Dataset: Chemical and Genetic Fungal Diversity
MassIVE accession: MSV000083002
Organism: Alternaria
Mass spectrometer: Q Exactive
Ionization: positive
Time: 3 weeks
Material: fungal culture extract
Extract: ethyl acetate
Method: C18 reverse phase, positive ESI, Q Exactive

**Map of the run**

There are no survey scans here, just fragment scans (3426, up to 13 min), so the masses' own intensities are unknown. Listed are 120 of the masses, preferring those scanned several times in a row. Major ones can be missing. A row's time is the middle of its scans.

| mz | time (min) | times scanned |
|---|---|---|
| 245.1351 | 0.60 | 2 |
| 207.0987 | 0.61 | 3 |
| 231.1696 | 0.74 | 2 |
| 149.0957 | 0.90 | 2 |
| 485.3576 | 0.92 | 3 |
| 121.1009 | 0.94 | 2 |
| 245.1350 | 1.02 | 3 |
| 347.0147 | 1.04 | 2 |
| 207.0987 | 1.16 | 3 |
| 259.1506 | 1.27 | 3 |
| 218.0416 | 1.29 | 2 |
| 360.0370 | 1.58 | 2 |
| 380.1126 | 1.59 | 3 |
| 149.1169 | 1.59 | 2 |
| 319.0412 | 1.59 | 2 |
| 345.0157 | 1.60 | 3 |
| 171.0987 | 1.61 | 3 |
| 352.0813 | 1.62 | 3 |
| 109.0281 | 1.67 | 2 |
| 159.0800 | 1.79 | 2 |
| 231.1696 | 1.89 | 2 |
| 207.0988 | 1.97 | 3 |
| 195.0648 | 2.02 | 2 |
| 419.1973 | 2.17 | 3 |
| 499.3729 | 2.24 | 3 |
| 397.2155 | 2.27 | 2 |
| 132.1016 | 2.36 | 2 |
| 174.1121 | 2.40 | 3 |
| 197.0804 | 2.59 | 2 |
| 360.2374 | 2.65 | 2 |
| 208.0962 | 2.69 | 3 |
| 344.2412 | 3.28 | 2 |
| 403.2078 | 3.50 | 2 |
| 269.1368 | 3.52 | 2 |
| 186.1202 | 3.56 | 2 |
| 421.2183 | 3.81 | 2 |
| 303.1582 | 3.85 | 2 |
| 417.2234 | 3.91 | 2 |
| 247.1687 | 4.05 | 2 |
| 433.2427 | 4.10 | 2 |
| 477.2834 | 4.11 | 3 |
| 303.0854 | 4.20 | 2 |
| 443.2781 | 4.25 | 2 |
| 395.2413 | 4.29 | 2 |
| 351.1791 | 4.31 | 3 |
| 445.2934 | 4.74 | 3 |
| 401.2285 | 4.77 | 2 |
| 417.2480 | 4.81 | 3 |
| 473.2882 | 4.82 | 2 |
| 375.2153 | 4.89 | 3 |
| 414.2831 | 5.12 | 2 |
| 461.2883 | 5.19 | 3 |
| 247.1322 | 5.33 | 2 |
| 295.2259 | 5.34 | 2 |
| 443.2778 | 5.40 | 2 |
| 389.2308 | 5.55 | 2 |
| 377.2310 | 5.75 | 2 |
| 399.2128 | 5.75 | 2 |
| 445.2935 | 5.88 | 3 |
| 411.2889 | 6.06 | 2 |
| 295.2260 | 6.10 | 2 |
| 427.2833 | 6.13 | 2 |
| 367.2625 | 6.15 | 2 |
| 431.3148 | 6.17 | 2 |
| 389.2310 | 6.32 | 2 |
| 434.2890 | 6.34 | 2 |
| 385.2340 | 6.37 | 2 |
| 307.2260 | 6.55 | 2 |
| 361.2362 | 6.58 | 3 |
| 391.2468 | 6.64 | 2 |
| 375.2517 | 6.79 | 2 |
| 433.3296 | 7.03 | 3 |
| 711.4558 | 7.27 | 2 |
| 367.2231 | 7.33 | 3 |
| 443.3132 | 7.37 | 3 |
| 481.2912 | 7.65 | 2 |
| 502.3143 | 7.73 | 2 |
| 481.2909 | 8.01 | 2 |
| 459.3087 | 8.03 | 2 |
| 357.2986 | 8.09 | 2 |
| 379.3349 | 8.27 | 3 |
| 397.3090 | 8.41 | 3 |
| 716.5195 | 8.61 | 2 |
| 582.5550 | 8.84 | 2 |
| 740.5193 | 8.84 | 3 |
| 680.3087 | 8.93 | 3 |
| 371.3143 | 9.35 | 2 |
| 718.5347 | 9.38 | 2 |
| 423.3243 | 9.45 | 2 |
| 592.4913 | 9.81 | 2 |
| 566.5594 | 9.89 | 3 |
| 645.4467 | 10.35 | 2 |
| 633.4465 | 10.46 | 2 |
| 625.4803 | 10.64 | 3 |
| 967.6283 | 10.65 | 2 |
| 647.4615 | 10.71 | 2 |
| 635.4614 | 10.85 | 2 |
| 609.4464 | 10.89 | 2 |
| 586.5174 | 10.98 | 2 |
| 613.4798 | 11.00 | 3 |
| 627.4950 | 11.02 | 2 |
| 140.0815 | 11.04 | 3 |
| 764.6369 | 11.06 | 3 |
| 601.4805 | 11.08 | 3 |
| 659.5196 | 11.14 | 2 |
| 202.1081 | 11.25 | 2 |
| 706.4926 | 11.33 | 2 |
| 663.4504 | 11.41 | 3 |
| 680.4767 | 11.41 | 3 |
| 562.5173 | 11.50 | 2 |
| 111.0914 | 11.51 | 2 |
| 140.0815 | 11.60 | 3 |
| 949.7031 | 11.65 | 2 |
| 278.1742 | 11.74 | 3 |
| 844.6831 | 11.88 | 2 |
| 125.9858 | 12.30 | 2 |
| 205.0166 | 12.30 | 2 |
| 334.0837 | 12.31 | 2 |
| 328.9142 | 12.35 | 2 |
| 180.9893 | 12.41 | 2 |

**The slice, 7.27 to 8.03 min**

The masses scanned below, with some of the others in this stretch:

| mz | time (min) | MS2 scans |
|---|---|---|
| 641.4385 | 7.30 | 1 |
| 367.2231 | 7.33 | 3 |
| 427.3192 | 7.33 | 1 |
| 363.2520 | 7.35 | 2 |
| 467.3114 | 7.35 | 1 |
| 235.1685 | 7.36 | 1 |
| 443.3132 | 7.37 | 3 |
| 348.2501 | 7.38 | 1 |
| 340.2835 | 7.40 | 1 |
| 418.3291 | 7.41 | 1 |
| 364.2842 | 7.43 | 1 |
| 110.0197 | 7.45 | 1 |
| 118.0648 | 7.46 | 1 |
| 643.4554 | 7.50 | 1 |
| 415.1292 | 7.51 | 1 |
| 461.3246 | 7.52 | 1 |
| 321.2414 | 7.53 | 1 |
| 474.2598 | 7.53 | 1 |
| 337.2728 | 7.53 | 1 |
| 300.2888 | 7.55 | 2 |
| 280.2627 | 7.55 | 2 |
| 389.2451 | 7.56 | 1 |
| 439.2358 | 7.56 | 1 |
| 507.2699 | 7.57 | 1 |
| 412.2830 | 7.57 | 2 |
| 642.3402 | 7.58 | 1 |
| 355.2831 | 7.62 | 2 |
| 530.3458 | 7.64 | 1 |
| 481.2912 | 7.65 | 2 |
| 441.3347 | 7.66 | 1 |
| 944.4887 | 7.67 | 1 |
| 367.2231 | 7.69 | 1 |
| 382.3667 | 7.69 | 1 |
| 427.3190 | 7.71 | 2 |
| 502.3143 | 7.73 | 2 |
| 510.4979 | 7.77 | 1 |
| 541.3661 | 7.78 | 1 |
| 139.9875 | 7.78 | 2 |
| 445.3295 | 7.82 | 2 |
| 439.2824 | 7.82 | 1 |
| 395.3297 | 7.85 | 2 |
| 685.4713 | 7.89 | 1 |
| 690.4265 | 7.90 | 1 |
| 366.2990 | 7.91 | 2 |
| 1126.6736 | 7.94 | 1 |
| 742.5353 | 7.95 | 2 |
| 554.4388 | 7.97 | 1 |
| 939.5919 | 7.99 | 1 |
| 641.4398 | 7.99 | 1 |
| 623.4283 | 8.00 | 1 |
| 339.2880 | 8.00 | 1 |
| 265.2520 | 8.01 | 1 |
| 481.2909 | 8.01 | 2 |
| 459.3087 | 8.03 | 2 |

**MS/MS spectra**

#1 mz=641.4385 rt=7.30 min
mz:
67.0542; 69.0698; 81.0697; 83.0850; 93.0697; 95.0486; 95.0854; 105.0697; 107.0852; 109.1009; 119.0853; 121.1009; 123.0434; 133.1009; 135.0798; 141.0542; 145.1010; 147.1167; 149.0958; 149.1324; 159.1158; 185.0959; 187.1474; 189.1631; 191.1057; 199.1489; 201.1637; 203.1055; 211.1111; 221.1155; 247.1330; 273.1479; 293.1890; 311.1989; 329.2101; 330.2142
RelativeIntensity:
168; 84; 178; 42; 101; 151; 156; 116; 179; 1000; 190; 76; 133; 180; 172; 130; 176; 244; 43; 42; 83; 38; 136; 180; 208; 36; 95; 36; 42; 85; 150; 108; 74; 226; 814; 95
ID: Best ion formula, uncertain: C39H61O7+. (p = 0.78).
Assigned peaks:
  m/z 329.2101 C21H29O3+
  m/z 311.1989 C21H27O2+
  m/z 293.1890 C21H25O+
  m/z 273.1479 C17H21O3+
  m/z 247.1330 C15H19O3+
  m/z 211.1111 C15H15O+
  m/z 201.1637 C15H21+
  m/z 191.1057 C12H15O2+
  m/z 189.1631 C14H21+
  m/z 187.1474 C14H19+
  m/z 159.1158 C12H15+
  m/z 149.1324 C11H17+
  m/z 149.0958 C10H13O+
  m/z 147.1167 C11H15+
  m/z 145.1010 C11H13+
  m/z 141.0542 C7H9O3+
  m/z 135.0798 C9H11O+
  m/z 133.1009 C10H13+
  m/z 123.0434 C7H7O2+
  m/z 119.0853 C9H11+
  m/z 109.1009 C8H13+
  m/z 107.0852 C8H11+
  m/z 105.0697 C8H9+
  m/z 95.0854 C7H11+
  m/z 95.0486 C6H7O+
  m/z 93.0697 C7H9+
  m/z 83.0850 C6H11+
  m/z 81.0697 C6H9+
  m/z 69.0698 C5H9+
  m/z 67.0542 C5H7+

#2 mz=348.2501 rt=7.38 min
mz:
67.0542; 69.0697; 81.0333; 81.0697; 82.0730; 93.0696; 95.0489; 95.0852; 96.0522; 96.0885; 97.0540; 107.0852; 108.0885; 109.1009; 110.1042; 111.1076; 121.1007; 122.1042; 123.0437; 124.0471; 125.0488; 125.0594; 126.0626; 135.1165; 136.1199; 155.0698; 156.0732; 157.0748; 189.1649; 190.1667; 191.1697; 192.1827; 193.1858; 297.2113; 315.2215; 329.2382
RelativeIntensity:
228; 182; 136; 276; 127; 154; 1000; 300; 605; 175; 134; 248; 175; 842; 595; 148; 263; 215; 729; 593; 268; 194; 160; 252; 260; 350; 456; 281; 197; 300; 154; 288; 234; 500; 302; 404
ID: Best ion formula, uncertain: C19H35NNaO3+. This ion alone may not settle the call.

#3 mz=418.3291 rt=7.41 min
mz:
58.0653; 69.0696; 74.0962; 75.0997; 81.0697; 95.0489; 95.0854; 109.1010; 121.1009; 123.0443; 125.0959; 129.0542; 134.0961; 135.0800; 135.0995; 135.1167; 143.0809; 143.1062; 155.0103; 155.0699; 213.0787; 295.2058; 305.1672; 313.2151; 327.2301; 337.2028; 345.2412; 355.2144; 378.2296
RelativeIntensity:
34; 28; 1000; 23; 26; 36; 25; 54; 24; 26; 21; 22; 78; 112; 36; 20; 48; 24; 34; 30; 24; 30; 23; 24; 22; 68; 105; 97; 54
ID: Best ion formula, uncertain: C24H45NNaO3+. This ion alone may not settle the call. (p = 0.64).
Assigned peaks:
  m/z 135.0800 C9H11O+
  m/z 134.0961 C9H12N+
  m/z 109.1010 C8H13+
  m/z 74.0962 C4H12N+

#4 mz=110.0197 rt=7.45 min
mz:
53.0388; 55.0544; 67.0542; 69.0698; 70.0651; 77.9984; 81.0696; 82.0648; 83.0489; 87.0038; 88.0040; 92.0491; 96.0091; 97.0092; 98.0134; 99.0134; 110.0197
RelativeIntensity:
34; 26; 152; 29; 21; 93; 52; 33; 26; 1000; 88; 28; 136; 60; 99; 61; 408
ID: Likely inorganic or metal-containing ion. A better scan would help confirm this. (p = 0.89)

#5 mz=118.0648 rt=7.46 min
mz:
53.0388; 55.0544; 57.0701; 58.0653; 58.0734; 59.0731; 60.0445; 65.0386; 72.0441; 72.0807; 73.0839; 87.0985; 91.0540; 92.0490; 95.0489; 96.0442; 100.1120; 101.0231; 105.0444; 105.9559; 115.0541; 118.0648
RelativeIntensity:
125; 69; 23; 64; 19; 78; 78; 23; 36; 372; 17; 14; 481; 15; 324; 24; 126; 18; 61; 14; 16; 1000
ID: Best ion formula, uncertain: C8H8N+.

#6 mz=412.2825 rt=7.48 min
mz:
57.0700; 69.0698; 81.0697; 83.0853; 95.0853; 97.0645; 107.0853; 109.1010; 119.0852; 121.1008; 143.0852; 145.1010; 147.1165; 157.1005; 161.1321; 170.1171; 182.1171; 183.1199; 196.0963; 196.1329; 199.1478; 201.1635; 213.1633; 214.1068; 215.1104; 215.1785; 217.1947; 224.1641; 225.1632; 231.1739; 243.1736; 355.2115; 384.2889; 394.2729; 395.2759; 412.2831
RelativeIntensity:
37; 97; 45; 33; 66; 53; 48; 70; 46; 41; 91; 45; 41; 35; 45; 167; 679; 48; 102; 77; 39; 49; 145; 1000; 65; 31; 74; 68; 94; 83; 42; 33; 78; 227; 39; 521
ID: Ion formula C26H38NO3+; adduct and structure open. (p = 0.99). Likely class: Prenol lipids.
Assigned peaks:
  m/z 412.2831 C26H38NO3+ (precursor)
  m/z 394.2729 C26H36NO2+ (H2O lost)
  m/z 384.2889 C25H38NO2+ (CO lost)
  m/z 243.1736 C17H23O+
  m/z 231.1739 C16H23O+
  m/z 225.1632 C17H21+
  m/z 224.1641 C13H22NO2+
  m/z 217.1947 C16H25+
  m/z 213.1633 C16H21+
  m/z 201.1635 C15H21+
  m/z 196.1329 C11H18NO2+
  m/z 196.0963 C10H14NO3+
  m/z 182.1171 C10H16NO2+
  m/z 170.1171 C9H16NO2+
  m/z 161.1321 C12H17+
  m/z 147.1165 C11H15+
  m/z 145.1010 C11H13+
  m/z 143.0852 C11H11+
  m/z 119.0852 C9H11+
  m/z 109.1010 C8H13+
  m/z 107.0853 C8H11+
  m/z 97.0645 C6H9O+
  m/z 95.0853 C7H11+
  m/z 81.0697 C6H9+
  m/z 69.0698 C5H9+

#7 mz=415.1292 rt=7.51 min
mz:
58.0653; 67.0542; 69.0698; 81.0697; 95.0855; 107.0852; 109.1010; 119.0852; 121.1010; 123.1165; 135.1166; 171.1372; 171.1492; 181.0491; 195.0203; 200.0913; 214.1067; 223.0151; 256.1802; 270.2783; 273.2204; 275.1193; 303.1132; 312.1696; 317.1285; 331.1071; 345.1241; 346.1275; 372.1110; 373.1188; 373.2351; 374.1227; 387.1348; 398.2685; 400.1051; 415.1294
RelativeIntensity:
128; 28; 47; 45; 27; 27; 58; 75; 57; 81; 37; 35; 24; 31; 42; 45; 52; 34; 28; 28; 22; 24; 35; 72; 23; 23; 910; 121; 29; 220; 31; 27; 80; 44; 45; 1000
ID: [M+H]+ of C23H23ClO5; a weak lead is CCC(C)C=C(C)C=CC1=CC2=C(Cl)C3=C(C(C)=O)C(=O)OC3(C)C(=O)C2=CO1 or something close to it. (p = 0.50).
Assigned peaks:
  m/z 415.1294 C23H24ClO5+ (precursor)
  m/z 387.1348 C22H24ClO4+ (CO lost)
  m/z 373.1188 C21H22ClO4+ (C2H2O lost)
  m/z 345.1241 C20H22ClO3+ (C3H2O2 lost)
  m/z 195.0203 C10H8ClO2+
  m/z 135.1166 C10H15+
  m/z 123.1165 C9H15+
  m/z 119.0852 C9H11+
  m/z 109.1010 C8H13+
  m/z 81.0697 C6H9+
  m/z 69.0698 C5H9+
Structure candidates for C23H23ClO5 [M+H]+, most likely first:
  CCC(C)C=C(C)C=CC1=CC2=C(Cl)C3=C(C(C)=O)C(=O)OC3(C)C(=O)C2=CO1 20%
  Rubrorotiorin, CCC(C)C=C(C)C=CC1=CC2=C(Cl)C(=O)C3(C)OC(=O)C(C(C)=O)=C3C2=CO1 19%
  not listed 61%

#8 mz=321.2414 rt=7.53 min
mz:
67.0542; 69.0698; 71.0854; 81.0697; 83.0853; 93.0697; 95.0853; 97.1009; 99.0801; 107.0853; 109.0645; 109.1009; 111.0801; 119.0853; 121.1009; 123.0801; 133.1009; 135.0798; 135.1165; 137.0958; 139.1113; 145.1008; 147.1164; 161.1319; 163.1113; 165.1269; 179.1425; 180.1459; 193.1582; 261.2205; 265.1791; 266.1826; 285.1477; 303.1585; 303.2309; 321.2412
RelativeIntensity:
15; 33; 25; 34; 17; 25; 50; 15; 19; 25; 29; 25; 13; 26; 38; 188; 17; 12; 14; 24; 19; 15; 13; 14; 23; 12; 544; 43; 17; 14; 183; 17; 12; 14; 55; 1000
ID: A weak lead: FA 20:4;O, C20H32O3, [M+H]+. (p = 0.53).
Assigned peaks:
  m/z 321.2412 C20H33O3+ (precursor)
  m/z 303.2309 C20H31O2+ (H2O lost)
  m/z 265.1791 C16H25O3+ (C4H8 lost)
  m/z 179.1425 C12H19O+
  m/z 163.1113 C11H15O+
  m/z 137.0958 C9H13O+
  m/z 123.0801 C8H11O+
  m/z 119.0853 C9H11+
  m/z 109.1009 C8H13+
  m/z 109.0645 C7H9O+
  m/z 107.0853 C8H11+
  m/z 95.0853 C7H11+
  m/z 93.0697 C7H9+
  m/z 81.0697 C6H9+
  m/z 71.0854 C5H11+
  m/z 69.0698 C5H9+

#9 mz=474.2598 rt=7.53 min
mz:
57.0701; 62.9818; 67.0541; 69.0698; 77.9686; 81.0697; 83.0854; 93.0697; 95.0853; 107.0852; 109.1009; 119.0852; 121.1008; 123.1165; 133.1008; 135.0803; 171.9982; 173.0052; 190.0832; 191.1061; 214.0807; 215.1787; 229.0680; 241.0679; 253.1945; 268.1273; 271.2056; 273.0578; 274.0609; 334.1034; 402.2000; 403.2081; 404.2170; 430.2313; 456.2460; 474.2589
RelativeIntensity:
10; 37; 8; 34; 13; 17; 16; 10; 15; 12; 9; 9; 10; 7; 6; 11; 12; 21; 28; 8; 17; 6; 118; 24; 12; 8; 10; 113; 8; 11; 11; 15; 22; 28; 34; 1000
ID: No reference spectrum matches. No confident formula. Low-mass fragments fit 135.0803 C9H11O+, 133.1008 C10H13+, 123.1165 C9H15+, 119.0852 C9H11+, 109.1009 C8H13+, 107.0852 C8H11+, 95.0853 C7H11+, 93.0697 C7H9+, 83.0854 C6H11+, 81.0697 C6H9+, 69.0698 C5H9+, 67.0541 C5H7+, 57.0701 C4H9+.

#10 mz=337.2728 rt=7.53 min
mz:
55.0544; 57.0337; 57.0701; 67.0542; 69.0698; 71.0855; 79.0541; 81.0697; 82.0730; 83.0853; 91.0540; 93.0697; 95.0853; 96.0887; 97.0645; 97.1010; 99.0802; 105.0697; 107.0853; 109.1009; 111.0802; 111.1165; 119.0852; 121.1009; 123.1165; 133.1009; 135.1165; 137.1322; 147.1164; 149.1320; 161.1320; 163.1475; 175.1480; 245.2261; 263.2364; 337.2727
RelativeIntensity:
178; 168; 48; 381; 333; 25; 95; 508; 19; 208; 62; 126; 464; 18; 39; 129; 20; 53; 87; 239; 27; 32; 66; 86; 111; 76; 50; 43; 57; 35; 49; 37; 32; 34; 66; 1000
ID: Ion formula C21H37O3+; adduct and structure open. (p = 1.00).
Assigned peaks:
  m/z 337.2727 C21H37O3+ (precursor)
  m/z 263.2364 C18H31O+ (C3H6O2 lost)
  m/z 245.2261 C18H29+ (C3H8O3 lost)
  m/z 175.1480 C13H19+
  m/z 163.1475 C12H19+
  m/z 161.1320 C12H17+
  m/z 149.1320 C11H17+
  m/z 147.1164 C11H15+
  m/z 137.1322 C10H17+
  m/z 135.1165 C10H15+
  m/z 133.1009 C10H13+
  m/z 123.1165 C9H15+
  m/z 119.0852 C9H11+
  m/z 111.1165 C8H15+
  m/z 111.0802 C7H11O+
  m/z 109.1009 C8H13+
  m/z 107.0853 C8H11+
  m/z 105.0697 C8H9+
  m/z 99.0802 C6H11O+
  m/z 97.1010 C7H13+
  m/z 97.0645 C6H9O+
  m/z 95.0853 C7H11+
  m/z 93.0697 C7H9+
  m/z 91.0540 C7H7+
  m/z 83.0853 C6H11+
  m/z 81.0697 C6H9+
  m/z 79.0541 C6H7+
  m/z 71.0855 C5H11+
  m/z 69.0698 C5H9+
  m/z 67.0542 C5H7+
  m/z 57.0701 C4H9+
  m/z 57.0337 C3H5O+
  m/z 55.0544 C4H7+

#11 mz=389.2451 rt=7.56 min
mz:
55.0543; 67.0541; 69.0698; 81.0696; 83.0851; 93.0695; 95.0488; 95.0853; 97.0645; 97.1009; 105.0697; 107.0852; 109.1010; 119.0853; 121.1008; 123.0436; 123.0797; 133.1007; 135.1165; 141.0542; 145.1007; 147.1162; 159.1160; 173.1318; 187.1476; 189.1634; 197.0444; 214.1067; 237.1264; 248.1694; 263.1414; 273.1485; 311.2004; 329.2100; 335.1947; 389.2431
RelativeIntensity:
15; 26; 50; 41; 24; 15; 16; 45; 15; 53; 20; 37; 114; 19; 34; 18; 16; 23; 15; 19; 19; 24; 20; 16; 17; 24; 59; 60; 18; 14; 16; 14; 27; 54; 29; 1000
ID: Best ion formula, uncertain: C25H34NaO2+. This ion alone may not settle the call. (p = 0.87).
Assigned peaks:
  m/z 389.2431 C25H34NaO2+ (precursor)
  m/z 311.2004 C21H27O2+ (C4H7Na lost)
  m/z 263.1414 C19H19O+
  m/z 237.1264 C17H17O+
  m/z 189.1634 C14H21+
  m/z 187.1476 C14H19+
  m/z 173.1318 C13H17+
  m/z 159.1160 C12H15+
  m/z 147.1162 C11H15+
  m/z 145.1007 C11H13+
  m/z 135.1165 C10H15+
  m/z 133.1007 C10H13+
  m/z 123.0797 C8H11O+
  m/z 123.0436 C7H7O2+
  m/z 119.0853 C9H11+
  m/z 109.1010 C8H13+
  m/z 107.0852 C8H11+
  m/z 105.0697 C8H9+
  m/z 97.1009 C7H13+
  m/z 97.0645 C6H9O+
  m/z 95.0853 C7H11+
  m/z 95.0488 C6H7O+
  m/z 93.0695 C7H9+
  m/z 83.0851 C6H11+
  m/z 81.0696 C6H9+
  m/z 69.0698 C5H9+
  m/z 67.0541 C5H7+
  m/z 55.0543 C4H7+

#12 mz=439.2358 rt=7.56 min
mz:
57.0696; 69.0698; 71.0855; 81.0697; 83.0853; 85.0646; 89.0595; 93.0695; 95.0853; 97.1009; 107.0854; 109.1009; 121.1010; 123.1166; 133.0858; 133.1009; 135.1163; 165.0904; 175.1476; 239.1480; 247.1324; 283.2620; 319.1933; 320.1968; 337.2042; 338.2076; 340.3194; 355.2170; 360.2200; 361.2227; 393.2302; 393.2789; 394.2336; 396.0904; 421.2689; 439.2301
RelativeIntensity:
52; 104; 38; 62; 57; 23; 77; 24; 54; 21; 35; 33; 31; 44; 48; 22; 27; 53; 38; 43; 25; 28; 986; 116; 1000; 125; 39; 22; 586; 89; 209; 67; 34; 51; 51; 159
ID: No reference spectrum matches. Candidate ion formulas, none certain: C21H35N4O4S+, score 0.53. If right, neutral C21H34N4O4S, [M+H]+. Under C21H35N4O4S+: fragment formulas: 393.2302 C20H33N4O2S+, 337.2042 C17H29N4OS+, 165.0904 C10H13O2+, 123.1166 C9H15+, 95.0853 C7H11+, 83.0853 C6H11+, 81.0697 C6H9+, 69.0698 C5H9+, 57.0696 C4H9+. Neutral losses: CH2O2 to 393.2302.

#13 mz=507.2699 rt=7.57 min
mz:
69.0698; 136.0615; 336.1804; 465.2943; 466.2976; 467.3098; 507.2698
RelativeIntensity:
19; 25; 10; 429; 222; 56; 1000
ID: Ion formula C29H40NaO6+; adduct and structure open. This ion alone may not settle the call.

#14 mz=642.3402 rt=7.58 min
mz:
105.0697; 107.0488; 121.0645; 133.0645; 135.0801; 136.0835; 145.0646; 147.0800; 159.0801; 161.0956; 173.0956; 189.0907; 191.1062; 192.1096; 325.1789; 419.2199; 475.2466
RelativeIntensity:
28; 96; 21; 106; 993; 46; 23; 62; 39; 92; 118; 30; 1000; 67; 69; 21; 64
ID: Likely CC(C)(c1ccc(OCC(O)COc2ccc(C(C)(C)c3ccc(OCC4CO4)cc3)cc2)cc1)c1ccc(OCC2CO2)cc1 (C39H44O7, [M+NH4]+). (p = 0.70). Likely class: Benzene and substituted derivatives.
Assigned peaks:
  m/z 475.2466 C30H35O5+
  m/z 325.1789 C21H25O3+
  m/z 191.1062 C12H15O2+ from *C(C)(C)c1ccc(OCC2CO2)cc1
  m/z 173.0956 C12H13O+
  m/z 161.0956 C11H13O+
  m/z 147.0800 C10H11O+
  m/z 135.0801 C9H11O+
  m/z 133.0645 C9H9O+
  m/z 107.0488 C7H7O+
Structure candidates for C39H44O7 [M+NH4]+, most likely first:
  CC(C)(c1ccc(OCC(O)COc2ccc(C(C)(C)c3ccc(OCC4CO4)cc3)cc2)cc1)c1ccc(OCC2CO2)cc1 70%
  not listed 30%

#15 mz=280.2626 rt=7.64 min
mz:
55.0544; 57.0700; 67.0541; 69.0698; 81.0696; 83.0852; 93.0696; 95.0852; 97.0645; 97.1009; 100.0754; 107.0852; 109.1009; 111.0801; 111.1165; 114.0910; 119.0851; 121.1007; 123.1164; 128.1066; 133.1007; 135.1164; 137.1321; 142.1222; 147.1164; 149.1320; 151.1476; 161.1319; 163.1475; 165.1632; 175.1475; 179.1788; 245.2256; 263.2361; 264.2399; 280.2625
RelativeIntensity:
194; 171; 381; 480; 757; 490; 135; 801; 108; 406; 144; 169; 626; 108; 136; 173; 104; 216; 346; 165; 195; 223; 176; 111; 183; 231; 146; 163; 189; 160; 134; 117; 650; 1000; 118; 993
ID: A weak lead: FA 18:2 amide, C18H33NO, [M+H]+. (p = 0.66).
Assigned peaks:
  m/z 280.2625 C18H34NO+ (precursor)
  m/z 263.2361 C18H31O+ (NH3 lost)
  m/z 245.2256 C18H29+ (H2O + NH3 lost)
  m/z 179.1788 C13H23+
  m/z 165.1632 C12H21+
  m/z 163.1475 C12H19+
  m/z 151.1476 C11H19+
  m/z 149.1320 C11H17+
  m/z 147.1164 C11H15+
  m/z 142.1222 C8H16NO+
  m/z 137.1321 C10H17+
  m/z 135.1164 C10H15+
  m/z 133.1007 C10H13+
  m/z 128.1066 C7H14NO+
  m/z 123.1164 C9H15+
  m/z 119.0851 C9H11+
  m/z 114.0910 C6H12NO+
  m/z 111.1165 C8H15+
  m/z 111.0801 C7H11O+
  m/z 109.1009 C8H13+
  m/z 107.0852 C8H11+
  m/z 100.0754 C5H10NO+
  m/z 97.1009 C7H13+
  m/z 97.0645 C6H9O+
  m/z 95.0852 C7H11+
  m/z 93.0696 C7H9+
  m/z 83.0852 C6H11+
  m/z 81.0696 C6H9+
  m/z 69.0698 C5H9+
  m/z 67.0541 C5H7+
  m/z 57.0700 C4H9+
  m/z 55.0544 C4H7+

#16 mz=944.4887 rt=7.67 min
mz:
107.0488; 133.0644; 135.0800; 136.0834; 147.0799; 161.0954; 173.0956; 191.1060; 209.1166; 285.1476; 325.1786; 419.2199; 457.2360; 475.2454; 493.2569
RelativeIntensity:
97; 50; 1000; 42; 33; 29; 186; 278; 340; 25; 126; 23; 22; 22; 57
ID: Likely formula C57H66O11 ([M+NH4]+, ion C57H70NO11+). (p = 0.85).
Assigned peaks:
  m/z 493.2569 C30H37O6+
  m/z 325.1786 C21H25O3+
  m/z 209.1166 C12H17O3+
  m/z 191.1060 C12H15O2+
  m/z 173.0956 C12H13O+
  m/z 135.0800 C9H11O+
  m/z 133.0644 C9H9O+
  m/z 107.0488 C7H7O+
Structure candidates for C57H66O11 [M+NH4]+, most likely first:
  CC(C)(c1ccc(OCC(O)CO)cc1)c1ccc(OCC(O)COc2ccc(C(C)(C)c3ccc(OCC(O)COc4ccc(C(C)(C)c5ccc(OCC6CO6)cc5)cc4)cc3)cc2)cc1 (in silico) 16%
  not listed 84%

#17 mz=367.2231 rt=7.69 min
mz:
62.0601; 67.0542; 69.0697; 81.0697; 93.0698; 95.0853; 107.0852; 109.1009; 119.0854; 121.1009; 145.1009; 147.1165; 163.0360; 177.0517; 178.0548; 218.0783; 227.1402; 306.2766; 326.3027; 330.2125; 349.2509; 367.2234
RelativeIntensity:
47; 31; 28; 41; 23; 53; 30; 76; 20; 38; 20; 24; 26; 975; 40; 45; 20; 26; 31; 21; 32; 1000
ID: Best ion formula, uncertain: C22H32NaO3+. (p = 0.81). Likely class: Prenol lipids.
Assigned peaks:
  m/z 367.2234 C22H32NaO3+ (precursor)
  m/z 177.0517 C8H10NaO3+
  m/z 109.1009 C8H13+
  m/z 95.0853 C7H11+
  m/z 81.0697 C6H9+
Structure candidates for C22H32O3 [M+Na]+, most likely first:
  Tricycloalternarene 4a, COC1CCC(=O)C2=C1OC1(C)CC=C(C(C)CCC=C(C)C)C1C2 18%
  Tricycloalternarene 4b, COC1CCC2=C(CC3C(C(C)CCC=C(C)C)=CCC3(C)O2)C1=O 16%
  not listed 66%

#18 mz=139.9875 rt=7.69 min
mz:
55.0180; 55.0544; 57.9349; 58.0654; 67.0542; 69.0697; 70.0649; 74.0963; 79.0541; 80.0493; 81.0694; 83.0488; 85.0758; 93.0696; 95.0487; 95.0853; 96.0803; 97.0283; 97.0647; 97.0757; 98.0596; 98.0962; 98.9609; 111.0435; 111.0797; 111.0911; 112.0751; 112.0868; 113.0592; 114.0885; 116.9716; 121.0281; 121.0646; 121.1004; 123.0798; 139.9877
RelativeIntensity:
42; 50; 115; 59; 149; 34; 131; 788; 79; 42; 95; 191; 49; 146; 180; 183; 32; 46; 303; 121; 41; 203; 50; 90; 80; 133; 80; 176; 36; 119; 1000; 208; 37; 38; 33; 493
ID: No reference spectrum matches. No confident formula.

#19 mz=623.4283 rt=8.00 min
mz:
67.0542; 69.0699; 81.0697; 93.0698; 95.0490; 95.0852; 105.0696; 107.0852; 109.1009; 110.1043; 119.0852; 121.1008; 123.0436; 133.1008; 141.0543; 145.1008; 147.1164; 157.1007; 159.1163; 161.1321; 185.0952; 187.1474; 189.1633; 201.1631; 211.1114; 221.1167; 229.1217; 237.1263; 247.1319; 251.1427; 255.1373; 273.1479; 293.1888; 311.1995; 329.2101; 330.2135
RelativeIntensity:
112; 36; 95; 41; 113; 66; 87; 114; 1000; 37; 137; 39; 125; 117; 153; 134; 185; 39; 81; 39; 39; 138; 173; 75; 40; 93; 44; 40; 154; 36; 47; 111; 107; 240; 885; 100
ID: Best ion formula, uncertain: C39H59O6+. This ion alone may not settle the call. (p = 0.76).
Assigned peaks:
  m/z 329.2101 C21H29O3+
  m/z 311.1995 C21H27O2+
  m/z 293.1888 C21H25O+
  m/z 273.1479 C17H21O3+
  m/z 255.1373 C17H19O2+
  m/z 247.1319 C15H19O3+
  m/z 237.1263 C17H17O+
  m/z 229.1217 C15H17O2+
  m/z 221.1167 C13H17O3+
  m/z 201.1631 C15H21+
  m/z 189.1633 C14H21+
  m/z 187.1474 C14H19+
  m/z 159.1163 C12H15+
  m/z 147.1164 C11H15+
  m/z 145.1008 C11H13+
  m/z 141.0543 C7H9O3+
  m/z 133.1008 C10H13+
  m/z 123.0436 C7H7O2+
  m/z 119.0852 C9H11+
  m/z 109.1009 C8H13+
  m/z 107.0852 C8H11+
  m/z 105.0696 C8H9+
  m/z 95.0852 C7H11+
  m/z 95.0490 C6H7O+
  m/z 93.0698 C7H9+
  m/z 81.0697 C6H9+
  m/z 67.0542 C5H7+

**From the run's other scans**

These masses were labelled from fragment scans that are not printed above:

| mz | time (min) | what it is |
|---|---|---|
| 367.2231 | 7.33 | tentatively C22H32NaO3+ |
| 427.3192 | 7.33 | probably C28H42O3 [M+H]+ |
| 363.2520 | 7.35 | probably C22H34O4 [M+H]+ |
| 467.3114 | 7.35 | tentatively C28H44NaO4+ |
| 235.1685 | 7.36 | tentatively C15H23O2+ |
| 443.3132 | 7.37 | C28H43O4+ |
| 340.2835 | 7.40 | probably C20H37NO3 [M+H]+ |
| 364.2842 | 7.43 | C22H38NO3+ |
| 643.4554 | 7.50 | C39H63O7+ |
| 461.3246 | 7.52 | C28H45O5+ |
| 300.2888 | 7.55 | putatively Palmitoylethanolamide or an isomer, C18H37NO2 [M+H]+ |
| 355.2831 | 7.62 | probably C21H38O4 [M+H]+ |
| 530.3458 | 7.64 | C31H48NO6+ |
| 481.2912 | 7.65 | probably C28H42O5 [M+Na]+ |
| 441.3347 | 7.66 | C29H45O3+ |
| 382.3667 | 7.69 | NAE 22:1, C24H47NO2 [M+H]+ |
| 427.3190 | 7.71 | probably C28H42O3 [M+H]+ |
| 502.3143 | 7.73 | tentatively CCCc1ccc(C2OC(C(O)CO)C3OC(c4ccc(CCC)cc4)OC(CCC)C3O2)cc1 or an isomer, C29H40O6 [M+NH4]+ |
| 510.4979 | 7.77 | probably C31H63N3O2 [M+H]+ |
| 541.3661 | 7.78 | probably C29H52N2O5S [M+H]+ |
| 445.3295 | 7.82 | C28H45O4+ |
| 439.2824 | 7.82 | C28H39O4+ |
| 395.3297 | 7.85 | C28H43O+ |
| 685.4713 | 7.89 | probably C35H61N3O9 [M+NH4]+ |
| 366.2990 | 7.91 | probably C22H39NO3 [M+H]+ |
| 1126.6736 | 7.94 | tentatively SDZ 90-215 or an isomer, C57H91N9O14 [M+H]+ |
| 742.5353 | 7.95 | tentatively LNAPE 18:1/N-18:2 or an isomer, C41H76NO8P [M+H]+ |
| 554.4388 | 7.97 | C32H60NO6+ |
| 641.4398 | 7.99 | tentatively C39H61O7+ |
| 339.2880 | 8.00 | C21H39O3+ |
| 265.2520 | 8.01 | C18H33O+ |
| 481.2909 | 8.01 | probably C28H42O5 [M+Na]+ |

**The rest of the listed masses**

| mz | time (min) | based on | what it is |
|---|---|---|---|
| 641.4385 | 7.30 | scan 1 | tentatively C39H61O7+ |
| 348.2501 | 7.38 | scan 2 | tentatively C19H35NNaO3+ |
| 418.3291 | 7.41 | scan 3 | tentatively C24H45NNaO3+ |
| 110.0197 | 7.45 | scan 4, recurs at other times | probably an inorganic or metal-containing ion (perhaps background, or a peak's tail) |
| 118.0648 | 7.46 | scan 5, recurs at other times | tentatively C8H8N+ (perhaps background, or a peak's tail) |
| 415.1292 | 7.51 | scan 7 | tentatively CCC(C)C=C(C)C=CC1=CC2=C(Cl)C3=C(C(C)=O)C(=O)OC3(C)C(=O)C2=CO1 or an isomer, C23H23ClO5 [M+H]+ |
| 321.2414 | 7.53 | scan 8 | tentatively FA 20:4;O, C20H32O3 [M+H]+ |
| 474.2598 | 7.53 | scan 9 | unknown |
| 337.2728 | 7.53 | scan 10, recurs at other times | C21H37O3+ (perhaps background, or a peak's tail) |
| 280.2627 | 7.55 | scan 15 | tentatively FA 18:2 amide, C18H33NO [M+H]+ |
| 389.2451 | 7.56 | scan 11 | tentatively C25H34NaO2+ |
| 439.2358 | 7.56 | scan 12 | unknown |
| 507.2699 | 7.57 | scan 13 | probably C29H40NaO6+ |
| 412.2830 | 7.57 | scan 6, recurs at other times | C26H38NO3+ (perhaps background, or a peak's tail) |
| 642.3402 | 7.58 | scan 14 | likely CC(C)(c1ccc(OCC(O)COc2ccc(C(C)(C)c3ccc(OCC4CO4)cc3)cc2)cc1)c1ccc(OCC2CO2)cc1, C39H44O7 [M+NH4]+, usually a lab contaminant |
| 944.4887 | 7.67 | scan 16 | probably C57H66O11 [M+NH4]+ |
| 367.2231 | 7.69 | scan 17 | tentatively C22H32NaO3+ |
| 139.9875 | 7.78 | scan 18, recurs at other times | unknown (perhaps background, or a peak's tail) |
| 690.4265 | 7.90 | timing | probably [M+Na]+ of the molecule that gives 685.4713 (C35H61N3O9) |
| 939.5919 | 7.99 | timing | probably [2M+Na]+ of the molecule that gives 481.2909 (C28H42O5) |
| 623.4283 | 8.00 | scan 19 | tentatively C39H59O6+ |
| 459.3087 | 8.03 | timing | probably [M+H]+ of the molecule that gives 481.2909 (C28H42O5) |

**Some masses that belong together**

- At 7.89 min, 2 masses probably come from one molecule, C35H61N3O9: 685.4713 [M+NH4]+ and 690.4265 [M+Na]+.
- At 8.01 min, 3 masses probably come from one molecule, C28H42O5: 481.2909 [M+Na]+, 459.3087 [M+H]+ and 939.5919 [2M+Na]+.